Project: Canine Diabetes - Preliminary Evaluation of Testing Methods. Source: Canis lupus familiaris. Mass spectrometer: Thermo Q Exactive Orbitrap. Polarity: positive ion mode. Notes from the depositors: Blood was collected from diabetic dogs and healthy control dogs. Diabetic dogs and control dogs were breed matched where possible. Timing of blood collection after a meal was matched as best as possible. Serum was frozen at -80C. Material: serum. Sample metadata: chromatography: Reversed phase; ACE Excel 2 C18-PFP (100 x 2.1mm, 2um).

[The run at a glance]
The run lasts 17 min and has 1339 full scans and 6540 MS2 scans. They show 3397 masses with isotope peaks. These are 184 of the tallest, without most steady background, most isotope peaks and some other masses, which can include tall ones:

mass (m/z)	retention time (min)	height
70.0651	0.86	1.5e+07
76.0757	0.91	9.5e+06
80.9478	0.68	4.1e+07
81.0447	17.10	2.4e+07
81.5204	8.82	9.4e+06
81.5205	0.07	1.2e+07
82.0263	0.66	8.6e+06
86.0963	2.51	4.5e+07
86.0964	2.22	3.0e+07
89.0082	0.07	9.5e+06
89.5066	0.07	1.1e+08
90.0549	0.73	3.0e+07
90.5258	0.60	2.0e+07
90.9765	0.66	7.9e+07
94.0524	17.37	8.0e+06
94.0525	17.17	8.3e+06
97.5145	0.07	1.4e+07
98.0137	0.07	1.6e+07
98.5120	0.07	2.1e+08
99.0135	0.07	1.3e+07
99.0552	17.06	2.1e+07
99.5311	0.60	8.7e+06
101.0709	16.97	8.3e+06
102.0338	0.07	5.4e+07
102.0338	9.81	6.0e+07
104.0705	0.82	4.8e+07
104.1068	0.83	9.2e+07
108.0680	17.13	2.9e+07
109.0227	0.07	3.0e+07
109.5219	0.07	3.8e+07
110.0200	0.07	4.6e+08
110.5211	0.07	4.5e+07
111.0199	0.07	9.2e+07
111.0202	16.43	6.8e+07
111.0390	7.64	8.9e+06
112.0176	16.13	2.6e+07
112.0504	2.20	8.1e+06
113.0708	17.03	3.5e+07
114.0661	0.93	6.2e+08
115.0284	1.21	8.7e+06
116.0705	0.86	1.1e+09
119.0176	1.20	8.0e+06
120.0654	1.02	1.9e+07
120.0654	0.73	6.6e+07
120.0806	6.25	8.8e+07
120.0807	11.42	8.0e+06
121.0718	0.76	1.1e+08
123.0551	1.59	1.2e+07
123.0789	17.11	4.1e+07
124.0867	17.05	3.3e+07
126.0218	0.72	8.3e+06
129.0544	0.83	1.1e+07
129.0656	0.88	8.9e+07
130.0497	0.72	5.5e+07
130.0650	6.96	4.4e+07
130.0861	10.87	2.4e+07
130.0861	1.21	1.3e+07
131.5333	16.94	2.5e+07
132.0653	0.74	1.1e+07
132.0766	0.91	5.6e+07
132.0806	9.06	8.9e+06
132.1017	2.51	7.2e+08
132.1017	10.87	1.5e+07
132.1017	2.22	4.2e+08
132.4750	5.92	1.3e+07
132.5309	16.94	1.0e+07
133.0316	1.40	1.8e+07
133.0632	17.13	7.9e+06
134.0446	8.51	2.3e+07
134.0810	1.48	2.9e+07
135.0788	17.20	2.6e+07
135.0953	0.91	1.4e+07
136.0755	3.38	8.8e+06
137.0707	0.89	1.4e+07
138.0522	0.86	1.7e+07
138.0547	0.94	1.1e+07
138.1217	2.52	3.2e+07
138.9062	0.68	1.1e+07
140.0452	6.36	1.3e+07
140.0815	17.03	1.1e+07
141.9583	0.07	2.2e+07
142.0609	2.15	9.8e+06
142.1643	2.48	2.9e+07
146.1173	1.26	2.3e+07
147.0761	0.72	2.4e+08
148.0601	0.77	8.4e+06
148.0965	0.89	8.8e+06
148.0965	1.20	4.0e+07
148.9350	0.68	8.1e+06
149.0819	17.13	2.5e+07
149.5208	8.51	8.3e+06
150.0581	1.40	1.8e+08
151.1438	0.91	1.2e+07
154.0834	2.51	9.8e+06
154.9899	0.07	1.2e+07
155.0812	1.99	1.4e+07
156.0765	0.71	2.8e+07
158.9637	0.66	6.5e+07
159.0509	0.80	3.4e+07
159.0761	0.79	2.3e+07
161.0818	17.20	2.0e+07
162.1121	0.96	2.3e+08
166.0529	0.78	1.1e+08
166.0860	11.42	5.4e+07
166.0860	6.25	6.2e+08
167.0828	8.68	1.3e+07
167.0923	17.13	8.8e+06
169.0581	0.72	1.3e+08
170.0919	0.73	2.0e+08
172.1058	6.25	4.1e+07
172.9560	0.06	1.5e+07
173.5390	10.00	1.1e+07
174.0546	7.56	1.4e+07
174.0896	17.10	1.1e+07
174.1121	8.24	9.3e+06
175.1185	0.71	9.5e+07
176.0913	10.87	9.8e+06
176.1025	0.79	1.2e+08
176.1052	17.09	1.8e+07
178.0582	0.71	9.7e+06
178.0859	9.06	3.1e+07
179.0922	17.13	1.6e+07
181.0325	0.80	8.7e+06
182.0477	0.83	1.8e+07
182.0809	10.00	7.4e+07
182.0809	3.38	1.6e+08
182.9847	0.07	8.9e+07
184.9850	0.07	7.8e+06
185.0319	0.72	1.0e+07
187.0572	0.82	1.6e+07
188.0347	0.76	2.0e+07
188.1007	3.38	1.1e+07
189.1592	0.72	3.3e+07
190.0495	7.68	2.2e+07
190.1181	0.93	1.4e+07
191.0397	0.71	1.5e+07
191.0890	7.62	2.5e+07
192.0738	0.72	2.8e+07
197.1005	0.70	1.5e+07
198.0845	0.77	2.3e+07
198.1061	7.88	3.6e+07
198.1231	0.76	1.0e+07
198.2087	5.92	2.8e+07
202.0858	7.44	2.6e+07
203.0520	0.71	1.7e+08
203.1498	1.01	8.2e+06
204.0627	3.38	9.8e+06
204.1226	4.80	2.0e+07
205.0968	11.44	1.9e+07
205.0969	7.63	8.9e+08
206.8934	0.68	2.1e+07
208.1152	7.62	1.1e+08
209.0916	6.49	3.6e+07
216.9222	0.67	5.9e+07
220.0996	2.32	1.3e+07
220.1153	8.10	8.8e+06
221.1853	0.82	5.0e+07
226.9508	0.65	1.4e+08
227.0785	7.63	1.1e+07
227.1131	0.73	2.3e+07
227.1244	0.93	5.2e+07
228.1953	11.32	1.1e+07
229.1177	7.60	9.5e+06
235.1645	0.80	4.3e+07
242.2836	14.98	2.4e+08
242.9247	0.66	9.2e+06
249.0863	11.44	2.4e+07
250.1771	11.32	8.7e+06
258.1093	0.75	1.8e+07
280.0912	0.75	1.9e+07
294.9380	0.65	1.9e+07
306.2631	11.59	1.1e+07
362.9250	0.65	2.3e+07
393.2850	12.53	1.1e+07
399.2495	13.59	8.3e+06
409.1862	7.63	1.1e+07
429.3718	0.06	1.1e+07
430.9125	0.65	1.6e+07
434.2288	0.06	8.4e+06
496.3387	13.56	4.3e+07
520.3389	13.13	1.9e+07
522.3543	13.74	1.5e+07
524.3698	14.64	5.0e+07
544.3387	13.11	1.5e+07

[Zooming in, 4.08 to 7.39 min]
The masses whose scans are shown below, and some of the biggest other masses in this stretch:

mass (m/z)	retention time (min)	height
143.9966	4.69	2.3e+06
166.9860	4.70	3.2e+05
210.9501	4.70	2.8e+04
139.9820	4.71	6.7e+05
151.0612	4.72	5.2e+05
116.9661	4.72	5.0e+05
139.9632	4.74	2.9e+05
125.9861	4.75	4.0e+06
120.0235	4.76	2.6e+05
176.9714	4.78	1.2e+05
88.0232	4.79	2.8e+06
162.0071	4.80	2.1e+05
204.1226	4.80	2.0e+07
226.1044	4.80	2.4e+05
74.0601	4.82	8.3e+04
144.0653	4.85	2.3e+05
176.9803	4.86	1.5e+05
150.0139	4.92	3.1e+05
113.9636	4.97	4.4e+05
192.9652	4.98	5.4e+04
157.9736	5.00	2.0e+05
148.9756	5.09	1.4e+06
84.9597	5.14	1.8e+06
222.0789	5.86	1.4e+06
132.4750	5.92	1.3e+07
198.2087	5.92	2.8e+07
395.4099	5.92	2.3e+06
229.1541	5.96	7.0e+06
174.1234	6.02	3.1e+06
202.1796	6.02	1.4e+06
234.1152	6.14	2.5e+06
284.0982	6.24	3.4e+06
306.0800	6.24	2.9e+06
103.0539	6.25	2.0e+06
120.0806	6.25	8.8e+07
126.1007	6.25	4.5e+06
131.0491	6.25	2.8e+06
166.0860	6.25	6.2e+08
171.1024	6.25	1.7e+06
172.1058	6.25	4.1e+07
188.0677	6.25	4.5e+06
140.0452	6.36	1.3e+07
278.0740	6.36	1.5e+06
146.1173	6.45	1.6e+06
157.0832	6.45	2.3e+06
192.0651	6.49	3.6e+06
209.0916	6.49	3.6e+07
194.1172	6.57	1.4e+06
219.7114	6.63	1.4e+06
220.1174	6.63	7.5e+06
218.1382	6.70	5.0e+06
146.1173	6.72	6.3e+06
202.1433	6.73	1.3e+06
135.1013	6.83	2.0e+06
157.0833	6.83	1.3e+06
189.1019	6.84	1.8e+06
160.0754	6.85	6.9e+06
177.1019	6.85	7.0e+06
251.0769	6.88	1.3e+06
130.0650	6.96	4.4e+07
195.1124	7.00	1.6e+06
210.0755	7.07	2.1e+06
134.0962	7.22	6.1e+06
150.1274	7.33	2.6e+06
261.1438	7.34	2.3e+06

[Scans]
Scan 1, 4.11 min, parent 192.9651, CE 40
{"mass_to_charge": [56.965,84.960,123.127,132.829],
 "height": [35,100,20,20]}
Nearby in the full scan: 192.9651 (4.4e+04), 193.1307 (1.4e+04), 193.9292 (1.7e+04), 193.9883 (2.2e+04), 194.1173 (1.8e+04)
Reads as inorganic or metal-containing ion.

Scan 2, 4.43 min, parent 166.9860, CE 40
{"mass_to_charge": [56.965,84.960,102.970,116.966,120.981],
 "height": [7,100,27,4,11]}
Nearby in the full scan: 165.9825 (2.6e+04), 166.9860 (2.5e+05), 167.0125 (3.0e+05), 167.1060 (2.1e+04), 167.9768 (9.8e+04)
Reads as inorganic or metal-containing ion. The spectrum may be mixed.

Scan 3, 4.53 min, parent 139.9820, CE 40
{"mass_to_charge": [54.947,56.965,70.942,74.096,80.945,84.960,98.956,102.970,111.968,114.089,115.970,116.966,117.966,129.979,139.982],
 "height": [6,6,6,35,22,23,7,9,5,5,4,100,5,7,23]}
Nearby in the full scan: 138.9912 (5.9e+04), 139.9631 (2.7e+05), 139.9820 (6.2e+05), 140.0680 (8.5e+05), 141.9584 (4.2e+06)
Reads as inorganic or metal-containing ion. The spectrum may be mixed.

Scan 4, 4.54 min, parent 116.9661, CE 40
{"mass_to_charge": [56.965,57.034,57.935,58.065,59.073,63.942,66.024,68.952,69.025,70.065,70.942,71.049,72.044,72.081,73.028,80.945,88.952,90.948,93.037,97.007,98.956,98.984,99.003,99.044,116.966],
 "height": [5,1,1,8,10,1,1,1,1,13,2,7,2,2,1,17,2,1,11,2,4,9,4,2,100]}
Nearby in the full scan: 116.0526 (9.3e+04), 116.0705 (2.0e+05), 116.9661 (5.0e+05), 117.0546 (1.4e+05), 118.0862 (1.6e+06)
Reads as inorganic or metal-containing ion.

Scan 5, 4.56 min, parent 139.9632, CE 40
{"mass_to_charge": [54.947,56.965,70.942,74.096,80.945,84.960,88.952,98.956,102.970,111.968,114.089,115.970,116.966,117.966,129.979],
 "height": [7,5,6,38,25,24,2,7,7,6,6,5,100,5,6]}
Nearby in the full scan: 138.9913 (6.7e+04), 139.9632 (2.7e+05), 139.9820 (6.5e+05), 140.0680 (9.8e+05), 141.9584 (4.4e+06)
Reads as inorganic or metal-containing ion. The spectrum may be mixed.

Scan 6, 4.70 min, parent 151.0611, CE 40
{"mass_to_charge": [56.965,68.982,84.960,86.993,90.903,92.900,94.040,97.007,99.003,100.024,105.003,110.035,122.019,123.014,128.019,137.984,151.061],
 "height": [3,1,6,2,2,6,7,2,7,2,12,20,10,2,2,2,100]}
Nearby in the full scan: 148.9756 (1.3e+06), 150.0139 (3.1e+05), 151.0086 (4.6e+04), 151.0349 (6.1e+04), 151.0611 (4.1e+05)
Ion formula C6H7N4O+; adduct and structure open.

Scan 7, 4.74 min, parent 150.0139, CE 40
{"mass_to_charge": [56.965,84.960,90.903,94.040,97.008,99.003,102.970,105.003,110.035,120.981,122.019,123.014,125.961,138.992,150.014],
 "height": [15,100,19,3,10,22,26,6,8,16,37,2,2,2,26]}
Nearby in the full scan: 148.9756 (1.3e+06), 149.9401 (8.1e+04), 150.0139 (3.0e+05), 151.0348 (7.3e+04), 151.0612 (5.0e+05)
Reads as inorganic or metal-containing ion.

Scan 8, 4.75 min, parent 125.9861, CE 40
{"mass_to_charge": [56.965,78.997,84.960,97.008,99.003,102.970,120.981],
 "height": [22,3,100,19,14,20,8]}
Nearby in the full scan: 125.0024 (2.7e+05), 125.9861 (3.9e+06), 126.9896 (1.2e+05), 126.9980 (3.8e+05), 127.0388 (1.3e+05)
Reads as inorganic or metal-containing ion.

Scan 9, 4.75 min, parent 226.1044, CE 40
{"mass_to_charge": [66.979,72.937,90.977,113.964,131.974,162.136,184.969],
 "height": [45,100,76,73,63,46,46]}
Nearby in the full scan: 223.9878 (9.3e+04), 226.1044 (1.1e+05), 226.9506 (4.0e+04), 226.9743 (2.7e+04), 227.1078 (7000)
Tentative composition C9H17NNaO4+. This scan alone may not settle the call. Much of the strong signal is not assigned to this ion.

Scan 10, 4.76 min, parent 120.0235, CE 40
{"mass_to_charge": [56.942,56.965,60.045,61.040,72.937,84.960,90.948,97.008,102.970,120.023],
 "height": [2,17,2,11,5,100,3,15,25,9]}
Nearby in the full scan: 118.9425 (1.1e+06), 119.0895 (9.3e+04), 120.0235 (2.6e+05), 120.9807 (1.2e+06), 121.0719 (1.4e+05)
Reads as inorganic or metal-containing ion.

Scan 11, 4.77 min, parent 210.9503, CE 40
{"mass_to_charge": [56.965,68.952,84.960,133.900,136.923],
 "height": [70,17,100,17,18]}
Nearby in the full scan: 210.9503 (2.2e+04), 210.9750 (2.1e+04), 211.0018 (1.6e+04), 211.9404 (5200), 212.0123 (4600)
Reads as inorganic or metal-containing ion. The spectrum may be mixed.

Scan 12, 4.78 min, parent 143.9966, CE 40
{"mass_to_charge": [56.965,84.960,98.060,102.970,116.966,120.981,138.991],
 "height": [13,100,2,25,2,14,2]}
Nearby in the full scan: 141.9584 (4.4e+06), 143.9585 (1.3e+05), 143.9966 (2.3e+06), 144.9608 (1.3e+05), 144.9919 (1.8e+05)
Probably not a sample metabolite as such: calcium adduct ion, CaC4H5N2Na+.

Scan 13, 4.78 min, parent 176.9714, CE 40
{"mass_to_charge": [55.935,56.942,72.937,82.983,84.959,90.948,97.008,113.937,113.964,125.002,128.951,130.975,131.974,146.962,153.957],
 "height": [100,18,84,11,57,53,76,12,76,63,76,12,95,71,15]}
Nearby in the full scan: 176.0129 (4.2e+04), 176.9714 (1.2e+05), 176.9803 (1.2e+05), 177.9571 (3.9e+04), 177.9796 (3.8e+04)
Reads as inorganic or metal-containing ion. The spectrum may be mixed.

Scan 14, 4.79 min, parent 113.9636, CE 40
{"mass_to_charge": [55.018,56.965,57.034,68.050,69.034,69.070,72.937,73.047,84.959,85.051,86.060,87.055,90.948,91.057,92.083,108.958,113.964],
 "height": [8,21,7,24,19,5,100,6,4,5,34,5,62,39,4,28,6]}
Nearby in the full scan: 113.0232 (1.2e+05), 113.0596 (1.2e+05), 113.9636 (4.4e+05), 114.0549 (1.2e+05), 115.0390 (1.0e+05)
Formula: undetermined. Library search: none.

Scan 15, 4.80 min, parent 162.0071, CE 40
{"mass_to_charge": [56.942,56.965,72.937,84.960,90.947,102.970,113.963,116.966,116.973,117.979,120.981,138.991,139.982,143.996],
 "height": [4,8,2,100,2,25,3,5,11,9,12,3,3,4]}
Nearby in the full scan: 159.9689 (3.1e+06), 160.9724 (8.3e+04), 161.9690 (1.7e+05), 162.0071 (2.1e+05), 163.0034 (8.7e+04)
Reads as inorganic or metal-containing ion.

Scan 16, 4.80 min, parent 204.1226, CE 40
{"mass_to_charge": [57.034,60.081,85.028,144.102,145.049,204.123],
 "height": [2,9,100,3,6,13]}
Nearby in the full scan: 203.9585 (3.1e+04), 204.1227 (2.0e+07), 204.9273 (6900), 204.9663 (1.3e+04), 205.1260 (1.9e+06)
Acetylcarnitine, C9H18NO4, [M]+, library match (level 2). SMILES CC(=O)OC(CC(=O)O)C[N+](C)(C)C.
Peaks:
  60.081 C3H10N+ protonated trimethylamine
  85.028 C4H5O2+ acylcarnitine marker
  144.102 C7H14NO2+
  145.049 C6H9O4+
  204.123 precursor

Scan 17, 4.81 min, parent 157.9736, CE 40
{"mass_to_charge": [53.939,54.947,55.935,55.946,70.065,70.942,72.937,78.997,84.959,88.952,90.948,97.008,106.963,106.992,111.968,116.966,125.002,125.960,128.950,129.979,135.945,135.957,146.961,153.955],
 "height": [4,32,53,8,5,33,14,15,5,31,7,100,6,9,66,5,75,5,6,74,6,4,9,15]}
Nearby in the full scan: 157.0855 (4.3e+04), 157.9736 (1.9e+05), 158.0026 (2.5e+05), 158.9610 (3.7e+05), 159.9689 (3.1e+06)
Reads as inorganic or metal-containing ion. This scan alone may not settle the call. The spectrum may be mixed.

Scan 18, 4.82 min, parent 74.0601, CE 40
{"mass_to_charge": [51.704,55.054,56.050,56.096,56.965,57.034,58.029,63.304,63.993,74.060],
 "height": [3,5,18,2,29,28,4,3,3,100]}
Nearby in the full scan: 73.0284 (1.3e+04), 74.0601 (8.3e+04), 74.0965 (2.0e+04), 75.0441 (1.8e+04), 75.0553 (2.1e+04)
Likely formula C3H7NO ([M+H]+, ion C3H8NO+).
Peaks:
  56.050 C3H6N+
  57.034 C3H5O+
  58.029 C2H4NO+
  74.060 precursor
Candidates for C3H7NO [M+H]+, with the chance of each:
  Propanamide, CCC(N)=O 0.35
  Aminoacetone, CC(=O)CN 0.18
  3-Aminopropanal, NCCC=O 0.03
  something else 0.44

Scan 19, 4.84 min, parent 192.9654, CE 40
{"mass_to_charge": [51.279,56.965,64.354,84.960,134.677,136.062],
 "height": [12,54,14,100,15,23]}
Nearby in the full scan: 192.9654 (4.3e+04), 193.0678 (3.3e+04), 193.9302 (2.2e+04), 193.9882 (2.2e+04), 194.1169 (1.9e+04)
Probably not a sample metabolite as such: calcium adduct ion, CaC3H5O7+. This scan alone may not settle the call. The spectrum may be mixed.

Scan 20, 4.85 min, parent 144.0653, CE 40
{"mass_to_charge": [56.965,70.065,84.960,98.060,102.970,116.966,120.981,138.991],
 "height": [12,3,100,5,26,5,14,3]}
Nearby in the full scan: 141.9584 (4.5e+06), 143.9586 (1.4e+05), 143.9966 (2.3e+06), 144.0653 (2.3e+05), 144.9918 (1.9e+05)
Tentative composition C6H10NO3+. Another ion of the same compound would help confirm this. Much of the strong signal is not assigned to this ion. The spectrum may be mixed.

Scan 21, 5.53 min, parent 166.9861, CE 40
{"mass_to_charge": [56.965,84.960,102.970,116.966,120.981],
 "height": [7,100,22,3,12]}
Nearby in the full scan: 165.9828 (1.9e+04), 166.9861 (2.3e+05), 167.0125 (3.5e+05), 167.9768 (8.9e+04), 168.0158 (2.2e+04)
Reads as inorganic or metal-containing ion. The spectrum may be mixed.

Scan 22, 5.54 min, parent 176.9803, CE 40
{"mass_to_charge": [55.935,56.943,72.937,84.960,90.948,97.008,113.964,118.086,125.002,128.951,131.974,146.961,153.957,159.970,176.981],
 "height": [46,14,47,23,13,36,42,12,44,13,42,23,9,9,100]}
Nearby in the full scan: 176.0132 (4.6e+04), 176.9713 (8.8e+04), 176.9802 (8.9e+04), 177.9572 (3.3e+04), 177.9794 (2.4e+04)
Reads as inorganic or metal-containing ion. The spectrum may be mixed.

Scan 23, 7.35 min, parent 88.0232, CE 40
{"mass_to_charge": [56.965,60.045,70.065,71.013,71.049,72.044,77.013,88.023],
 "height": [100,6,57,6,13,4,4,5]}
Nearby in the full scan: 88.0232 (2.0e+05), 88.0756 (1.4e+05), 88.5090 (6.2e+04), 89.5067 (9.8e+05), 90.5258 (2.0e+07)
Formula: undetermined. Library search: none. The spectrum may be mixed.

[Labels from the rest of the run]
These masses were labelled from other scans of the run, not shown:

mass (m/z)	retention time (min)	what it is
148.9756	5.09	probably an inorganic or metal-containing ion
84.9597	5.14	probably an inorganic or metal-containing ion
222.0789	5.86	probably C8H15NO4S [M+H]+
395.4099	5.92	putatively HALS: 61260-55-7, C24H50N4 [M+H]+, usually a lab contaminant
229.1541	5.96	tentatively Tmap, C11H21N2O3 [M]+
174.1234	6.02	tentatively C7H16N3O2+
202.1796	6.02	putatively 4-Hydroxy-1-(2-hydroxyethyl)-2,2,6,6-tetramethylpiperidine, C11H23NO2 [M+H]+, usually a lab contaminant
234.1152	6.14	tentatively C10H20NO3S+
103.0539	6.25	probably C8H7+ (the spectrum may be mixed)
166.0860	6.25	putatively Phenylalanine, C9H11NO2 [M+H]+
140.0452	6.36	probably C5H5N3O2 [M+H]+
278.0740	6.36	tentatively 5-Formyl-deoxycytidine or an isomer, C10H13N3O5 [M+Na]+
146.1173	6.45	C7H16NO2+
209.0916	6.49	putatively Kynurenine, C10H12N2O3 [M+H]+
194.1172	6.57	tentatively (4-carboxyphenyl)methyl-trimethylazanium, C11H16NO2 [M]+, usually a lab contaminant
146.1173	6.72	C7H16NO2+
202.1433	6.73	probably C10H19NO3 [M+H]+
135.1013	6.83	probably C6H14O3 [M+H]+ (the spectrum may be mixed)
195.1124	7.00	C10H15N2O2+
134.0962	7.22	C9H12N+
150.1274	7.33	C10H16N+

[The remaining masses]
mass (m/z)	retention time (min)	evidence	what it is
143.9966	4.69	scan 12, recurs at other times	probably a calcium adduct ion (perhaps background, or a peak's tail)
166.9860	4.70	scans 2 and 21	probably an inorganic or metal-containing ion
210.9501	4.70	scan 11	probably an inorganic or metal-containing ion
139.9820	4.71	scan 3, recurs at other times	probably an inorganic or metal-containing ion (perhaps background, or a peak's tail)
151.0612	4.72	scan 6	probably C6H7N4O+
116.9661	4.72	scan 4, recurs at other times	probably an inorganic or metal-containing ion (perhaps background, or a peak's tail)
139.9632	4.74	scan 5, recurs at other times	probably an inorganic or metal-containing ion (perhaps background, or a peak's tail)
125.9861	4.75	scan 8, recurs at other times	probably an inorganic or metal-containing ion (perhaps background, or a peak's tail)
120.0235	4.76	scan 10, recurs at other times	probably an inorganic or metal-containing ion (perhaps background, or a peak's tail)
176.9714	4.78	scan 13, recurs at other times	probably an inorganic or metal-containing ion (perhaps background, or a peak's tail)
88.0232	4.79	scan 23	unassigned
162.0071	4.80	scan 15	probably an inorganic or metal-containing ion
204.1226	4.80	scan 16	putatively Acetylcarnitine, C9H18NO4 [M]+
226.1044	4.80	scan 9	tentatively C9H17NNaO4+ (the spectrum may be mixed)
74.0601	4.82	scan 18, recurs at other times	probably C3H7NO [M+H]+ (perhaps background, or a peak's tail)
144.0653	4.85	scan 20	tentatively C6H10NO3+ (the spectrum may be mixed)
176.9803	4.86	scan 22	probably an inorganic or metal-containing ion
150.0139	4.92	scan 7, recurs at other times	probably an inorganic or metal-containing ion (perhaps background, or a peak's tail)
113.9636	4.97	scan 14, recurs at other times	unassigned (perhaps background, or a peak's tail)
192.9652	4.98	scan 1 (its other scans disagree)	probably an inorganic or metal-containing ion
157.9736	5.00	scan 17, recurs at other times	probably an inorganic or metal-containing ion (perhaps background, or a peak's tail)
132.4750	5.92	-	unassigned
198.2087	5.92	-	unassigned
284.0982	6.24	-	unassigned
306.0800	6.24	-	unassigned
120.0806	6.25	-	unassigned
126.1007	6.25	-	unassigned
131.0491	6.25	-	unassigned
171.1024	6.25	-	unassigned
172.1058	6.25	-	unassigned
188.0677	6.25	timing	probably [M+Na]+ of the molecule that gives 166.0860 (putatively Phenylalanine)
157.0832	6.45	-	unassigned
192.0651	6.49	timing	probably [M+H-NH3]+ of the molecule that gives 209.0916 (putatively Kynurenine)
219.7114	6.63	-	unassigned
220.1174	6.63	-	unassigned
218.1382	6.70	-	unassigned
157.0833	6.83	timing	probably [M+Na]+ of the molecule that gives 135.1013 (C6H14O3)
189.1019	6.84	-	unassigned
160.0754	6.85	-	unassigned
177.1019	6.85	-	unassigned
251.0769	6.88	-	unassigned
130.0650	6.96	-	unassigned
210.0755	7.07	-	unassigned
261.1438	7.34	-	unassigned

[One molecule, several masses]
- At 6.25 min, 2 masses probably come from one molecule, putatively Phenylalanine (C9H11NO2): 166.0860 [M+H]+ and 188.0677 [M+Na]+.
- At 6.49 min, 2 masses probably come from one molecule, putatively Kynurenine (C10H12N2O3): 209.0916 [M+H]+ and 192.0651 [M+H-NH3]+.
- At 6.83 min, 2 masses probably come from one molecule, C6H14O3: 135.1013 [M+H]+ and 157.0833 [M+Na]+.